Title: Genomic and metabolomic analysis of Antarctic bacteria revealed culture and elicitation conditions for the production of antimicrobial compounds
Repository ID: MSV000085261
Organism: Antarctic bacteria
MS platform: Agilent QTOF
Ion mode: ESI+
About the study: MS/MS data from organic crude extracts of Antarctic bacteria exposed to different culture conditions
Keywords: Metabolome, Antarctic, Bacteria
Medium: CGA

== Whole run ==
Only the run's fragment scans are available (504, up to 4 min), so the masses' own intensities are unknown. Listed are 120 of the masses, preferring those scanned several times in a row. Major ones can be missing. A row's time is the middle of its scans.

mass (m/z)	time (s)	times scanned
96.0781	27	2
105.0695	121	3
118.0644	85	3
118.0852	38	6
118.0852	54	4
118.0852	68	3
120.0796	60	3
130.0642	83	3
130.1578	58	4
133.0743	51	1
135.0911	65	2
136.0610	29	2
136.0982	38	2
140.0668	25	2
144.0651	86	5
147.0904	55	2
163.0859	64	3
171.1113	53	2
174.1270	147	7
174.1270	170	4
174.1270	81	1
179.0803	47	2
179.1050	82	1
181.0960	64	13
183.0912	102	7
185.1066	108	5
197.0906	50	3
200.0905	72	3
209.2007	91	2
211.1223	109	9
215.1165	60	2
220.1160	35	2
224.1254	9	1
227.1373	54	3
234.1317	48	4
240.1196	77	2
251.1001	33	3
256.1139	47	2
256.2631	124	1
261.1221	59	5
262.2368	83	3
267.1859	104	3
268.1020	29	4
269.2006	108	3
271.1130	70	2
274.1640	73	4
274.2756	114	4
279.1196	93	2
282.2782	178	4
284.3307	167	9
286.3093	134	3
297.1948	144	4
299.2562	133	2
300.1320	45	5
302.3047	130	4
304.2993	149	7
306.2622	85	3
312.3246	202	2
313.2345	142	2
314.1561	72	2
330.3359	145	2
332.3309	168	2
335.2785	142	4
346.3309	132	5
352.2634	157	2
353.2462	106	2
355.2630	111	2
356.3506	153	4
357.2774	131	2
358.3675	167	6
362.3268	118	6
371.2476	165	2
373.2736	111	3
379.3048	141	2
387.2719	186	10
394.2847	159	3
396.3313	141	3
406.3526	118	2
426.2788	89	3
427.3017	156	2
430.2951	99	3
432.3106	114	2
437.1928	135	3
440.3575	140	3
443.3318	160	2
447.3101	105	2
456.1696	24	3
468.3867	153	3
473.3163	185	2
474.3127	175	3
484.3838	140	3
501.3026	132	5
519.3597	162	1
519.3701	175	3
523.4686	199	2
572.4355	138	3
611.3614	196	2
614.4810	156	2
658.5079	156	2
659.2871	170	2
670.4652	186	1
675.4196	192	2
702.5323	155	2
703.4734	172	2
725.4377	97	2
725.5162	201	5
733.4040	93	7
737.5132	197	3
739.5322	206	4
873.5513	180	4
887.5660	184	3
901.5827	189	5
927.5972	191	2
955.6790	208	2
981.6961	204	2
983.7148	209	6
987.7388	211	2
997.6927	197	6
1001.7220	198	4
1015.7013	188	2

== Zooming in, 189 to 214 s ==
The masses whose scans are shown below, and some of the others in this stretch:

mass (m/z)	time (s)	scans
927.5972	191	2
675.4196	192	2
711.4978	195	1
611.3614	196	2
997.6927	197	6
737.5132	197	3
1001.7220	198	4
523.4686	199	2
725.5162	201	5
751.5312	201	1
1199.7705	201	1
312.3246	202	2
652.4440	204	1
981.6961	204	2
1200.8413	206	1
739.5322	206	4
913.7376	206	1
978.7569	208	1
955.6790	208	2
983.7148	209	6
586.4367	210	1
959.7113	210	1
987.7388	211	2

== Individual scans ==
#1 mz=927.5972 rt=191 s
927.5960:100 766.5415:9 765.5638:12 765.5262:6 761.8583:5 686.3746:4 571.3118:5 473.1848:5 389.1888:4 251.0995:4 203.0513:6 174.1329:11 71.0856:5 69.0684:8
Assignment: Small ions: 71.0856 C5H11+, 69.0684 C5H9+. No formula scored well. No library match.

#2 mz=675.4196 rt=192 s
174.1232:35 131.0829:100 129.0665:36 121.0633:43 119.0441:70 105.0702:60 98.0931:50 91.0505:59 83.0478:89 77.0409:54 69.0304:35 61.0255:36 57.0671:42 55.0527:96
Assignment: Small ions: 105.0702 C8H9+, 55.0527 C4H7+. No formula scored well. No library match.

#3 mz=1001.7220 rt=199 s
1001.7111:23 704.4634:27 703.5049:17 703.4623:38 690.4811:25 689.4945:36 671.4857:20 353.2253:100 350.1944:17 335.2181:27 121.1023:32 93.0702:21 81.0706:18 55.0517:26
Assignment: Ion formula probably C57H102NaO12+.
Peak assignments: 81.0706: C6H9+ | 93.0702: C7H9+ | 121.1023: C9H13+ | 1001.7111: C57H102NaO12+ precursor

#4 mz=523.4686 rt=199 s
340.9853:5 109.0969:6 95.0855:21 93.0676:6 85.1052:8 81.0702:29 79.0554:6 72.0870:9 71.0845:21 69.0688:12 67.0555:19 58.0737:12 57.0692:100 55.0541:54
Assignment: Likely formula C33H64O5 ([M+H-H2O]+, ion C33H63O4+). (p = 0.89). Likely class: Glycerolipids.
Peak assignments: 55.0541: C4H7+ | 57.0692: C4H9+ | 67.0555: C5H7+ | 69.0688: C5H9+ | 71.0845: C5H11+ | 79.0554: C6H7+ | 81.0702: C6H9+ | 95.0855: C7H11+

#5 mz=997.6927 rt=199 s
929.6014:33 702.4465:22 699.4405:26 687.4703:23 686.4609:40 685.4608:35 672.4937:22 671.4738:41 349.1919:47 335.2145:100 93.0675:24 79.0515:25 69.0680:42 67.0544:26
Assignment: Ion formula probably C57H98NaO12+. A better scan would help confirm this. (p = 0.71).
Peak assignments: 67.0544: C5H7+ | 687.4703: C37H67O11+

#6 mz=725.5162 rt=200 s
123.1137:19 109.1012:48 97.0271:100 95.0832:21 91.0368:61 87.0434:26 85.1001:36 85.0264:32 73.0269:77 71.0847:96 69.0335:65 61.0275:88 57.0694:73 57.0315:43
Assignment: Small ions: 109.1012 C8H13+, 87.0434 C4H7O2+, 85.1001 C6H13+, 73.0269 C3H5O2+, 71.0847 C5H11+, 61.0275 C2H5O2+, 57.0694 C4H9+. No formula scored well. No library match.

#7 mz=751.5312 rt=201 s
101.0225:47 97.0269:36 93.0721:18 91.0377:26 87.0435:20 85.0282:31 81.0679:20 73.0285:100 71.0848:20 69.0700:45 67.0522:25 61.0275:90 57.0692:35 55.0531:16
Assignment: Small ions: 91.0377 C3H7O3+, 87.0435 C4H7O2+, 73.0285 C3H5O2+, 71.0848 C5H11+, 69.0700 C5H9+, 61.0275 C2H5O2+, 57.0692 C4H9+, 55.0531 C4H7+. Candidate ion formulas, none certain: C41H76NaO10+, score 0.16. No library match.

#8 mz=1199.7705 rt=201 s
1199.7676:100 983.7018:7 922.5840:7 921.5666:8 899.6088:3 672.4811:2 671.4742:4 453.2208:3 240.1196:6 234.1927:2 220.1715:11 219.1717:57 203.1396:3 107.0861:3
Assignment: Likely Antioxidant 1010, CC(C)(C)c1cc(CCC(=O)OCC(COC(=O)CCc2cc(C(C)(C)C)c(O)c(C(C)(C)C)c2)(COC(=O)CCc2cc(C(C)(C)C)c(O)c(C(C)(C)C)c2)COC(=O)CCc2cc(C(C)(C)C)c(O)c(C(C)(C)C)c2)cc(C(C)(C)C)c1O (C73H108O12, [M+Na]+). (p = 0.86). Likely class: Carboxylic acids and derivatives. A better scan would help confirm this.
Peak assignments: 107.0861: C8H11+ | 203.1396: C12H20NaO+ | 1199.7676: C73H108NaO12+ precursor
Possible structures for C73H108O12 [M+Na]+ (probability): Antioxidant 1010, CC(C)(C)c1cc(CCC(=O)OCC(COC(=O)CCc2cc(C(C)(C)C)c(O)c(C(C)(C)C)c2)(COC(=O)CCc2cc(C(C)(C)C)c(O)c(C(C)(C)C)c2)COC(=O)CCc2cc(C(C)(C)C)c(O)c(C(C)(C)C)c2)cc(C(C)(C)C)c1O, p=86% | something else, p=14%

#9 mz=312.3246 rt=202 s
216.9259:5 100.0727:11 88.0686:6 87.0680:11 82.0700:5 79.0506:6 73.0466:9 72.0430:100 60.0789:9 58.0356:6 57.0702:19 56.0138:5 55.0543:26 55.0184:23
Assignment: Likely formula C20H41NO ([M+H]+, ion C20H42NO+). (p = 0.95). Likely class: Fatty Acyls.
Peak assignments: 55.0184: C3H3O+ | 55.0543: C4H7+ | 57.0702: C4H9+ | 60.0789: C3H10N+ | 72.0430: C3H6NO+

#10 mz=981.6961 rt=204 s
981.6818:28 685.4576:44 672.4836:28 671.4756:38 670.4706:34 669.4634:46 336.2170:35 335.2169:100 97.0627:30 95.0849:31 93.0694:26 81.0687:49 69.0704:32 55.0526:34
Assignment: Ion formula probably C57H98NaO11+.
Peak assignments: 55.0526: C4H7+ | 69.0704: C5H9+ | 93.0694: C7H9+ | 95.0849: C7H11+ | 97.0627: C4H10NaO+ | 335.2169: C18H32NaO4+ | 671.4756: C37H67O10+ | 685.4576: C39H66NaO8+

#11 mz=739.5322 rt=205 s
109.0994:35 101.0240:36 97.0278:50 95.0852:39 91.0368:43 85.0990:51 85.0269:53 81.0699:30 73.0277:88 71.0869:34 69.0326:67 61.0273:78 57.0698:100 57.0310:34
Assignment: Small ions: 81.0699 C6H9+, 73.0277 C3H5O2+, 71.0869 C5H11+, 61.0273 C2H5O2+, 57.0698 C4H9+. No formula scored well. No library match.

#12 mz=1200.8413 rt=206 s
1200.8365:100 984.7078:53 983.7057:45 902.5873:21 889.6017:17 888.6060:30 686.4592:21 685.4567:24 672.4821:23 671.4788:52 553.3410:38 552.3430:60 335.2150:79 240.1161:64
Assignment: No formula scored well. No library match.

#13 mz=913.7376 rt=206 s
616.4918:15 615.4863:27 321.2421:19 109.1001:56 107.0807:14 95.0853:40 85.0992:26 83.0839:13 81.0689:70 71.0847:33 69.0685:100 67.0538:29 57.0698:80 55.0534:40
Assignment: Ion formula probably C55H102NaO8+.
Peak assignments: 55.0534: C4H7+ | 57.0698: C4H9+ | 67.0538: C5H7+ | 69.0685: C5H9+ | 71.0847: C5H11+ | 81.0689: C6H9+ | 83.0839: C6H11+ | 95.0853: C7H11+ | 109.1001: C8H13+ | 615.4863: C35H67O8+

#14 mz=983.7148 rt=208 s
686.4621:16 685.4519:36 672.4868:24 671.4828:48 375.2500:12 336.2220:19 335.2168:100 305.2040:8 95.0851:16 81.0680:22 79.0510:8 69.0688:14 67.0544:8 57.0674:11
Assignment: Likely formula C57H100O11 ([M+Na]+, ion C57H100NaO11+). (p = 0.94). Likely class: Glycerolipids.
Peak assignments: 67.0544: C5H7+ | 69.0688: C5H9+ | 95.0851: C7H11+ | 335.2168: C18H32NaO4+

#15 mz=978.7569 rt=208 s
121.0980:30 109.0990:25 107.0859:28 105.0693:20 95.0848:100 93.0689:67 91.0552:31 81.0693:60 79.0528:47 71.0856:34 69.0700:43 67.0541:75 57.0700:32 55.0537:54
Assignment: Comes out with scan 14, and the two masses fit one molecule, C57H100O11, as [M+Na]+ there and [M+NH4]+ here. So this ion is probably C57H104NO11+.
Peak assignments: 55.0537: C4H7+ | 57.0700: C4H9+ | 67.0541: C5H7+ | 69.0700: C5H9+ | 71.0856: C5H11+ | 79.0528: C6H7+ | 81.0693: C6H9+ | 91.0552: C7H7+ | 93.0689: C7H9+ | 95.0848: C7H11+ | 105.0693: C8H9+ | 107.0859: C8H11+

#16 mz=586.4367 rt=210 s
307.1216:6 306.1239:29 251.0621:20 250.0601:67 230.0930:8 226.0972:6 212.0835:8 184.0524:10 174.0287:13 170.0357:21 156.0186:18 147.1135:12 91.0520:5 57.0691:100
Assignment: Ion formula probably C36H61NO3P+. (p = 0.54).
Peak assignments: 57.0691: C4H9+ | 230.0930: C10H17NO3P+ | 250.0601: C12H13NO3P+

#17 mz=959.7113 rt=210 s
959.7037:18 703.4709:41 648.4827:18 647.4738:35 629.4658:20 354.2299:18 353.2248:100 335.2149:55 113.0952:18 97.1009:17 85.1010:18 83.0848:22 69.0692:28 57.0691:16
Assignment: Small ions: 97.1009 C7H13+, 85.1010 C6H13+, 83.0848 C6H11+, 69.0692 C5H9+, 57.0691 C4H9+. No formula scored well. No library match.

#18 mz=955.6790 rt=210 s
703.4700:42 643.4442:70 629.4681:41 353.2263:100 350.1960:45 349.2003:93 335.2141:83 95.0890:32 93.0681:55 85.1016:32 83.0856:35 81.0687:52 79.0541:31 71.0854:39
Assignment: Ion formula probably C55H96NaO11+.
Peak assignments: 71.0854: C5H11+ | 79.0541: C6H7+ | 83.0856: C6H11+ | 85.1016: C6H13+ | 629.4681: C37H66NaO6+ | 643.4442: C35H63O10+

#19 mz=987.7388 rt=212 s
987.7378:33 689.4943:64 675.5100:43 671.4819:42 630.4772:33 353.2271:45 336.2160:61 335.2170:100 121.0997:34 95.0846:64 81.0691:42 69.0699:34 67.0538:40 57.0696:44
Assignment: Ion formula probably C57H104NaO11+. (p = 0.58).
Peak assignments: 57.0696: C4H9+ | 67.0538: C5H7+ | 69.0699: C5H9+ | 81.0691: C6H9+ | 95.0846: C7H11+ | 335.2170: C18H32NaO4+ | 671.4819: C39H68NaO7+ | 675.5100: C39H72NaO7+ | 987.7378: C57H104NaO11+ precursor

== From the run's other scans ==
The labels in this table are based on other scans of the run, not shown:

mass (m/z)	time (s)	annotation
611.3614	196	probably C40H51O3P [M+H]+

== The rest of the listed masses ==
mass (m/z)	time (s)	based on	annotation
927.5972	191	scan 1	unknown
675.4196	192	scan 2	unknown
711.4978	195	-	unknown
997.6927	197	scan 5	tentatively C57H98NaO12+
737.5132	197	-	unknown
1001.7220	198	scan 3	tentatively C57H102NaO12+
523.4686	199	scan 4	probably C33H64O5 [M+H-H2O]+
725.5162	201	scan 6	unknown
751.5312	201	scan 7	unknown
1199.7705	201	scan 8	likely Antioxidant 1010, C73H108O12 [M+Na]+, usually a lab contaminant
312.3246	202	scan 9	probably C20H41NO [M+H]+
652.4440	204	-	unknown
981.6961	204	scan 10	tentatively C57H98NaO11+
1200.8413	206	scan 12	unknown
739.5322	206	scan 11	unknown
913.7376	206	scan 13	tentatively C55H102NaO8+
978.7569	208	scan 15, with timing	probably [M+NH4]+ of the molecule that gives 983.7148 (C57H100O11)
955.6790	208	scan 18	tentatively C55H96NaO11+
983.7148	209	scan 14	probably C57H100O11 [M+Na]+
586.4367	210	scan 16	tentatively C36H61NO3P+
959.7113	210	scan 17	unknown
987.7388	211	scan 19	tentatively C57H104NaO11+

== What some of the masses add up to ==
- At 209 s, 2 masses probably come from one molecule, C57H100O11: 983.7148 [M+Na]+ and 978.7569 [M+NH4]+.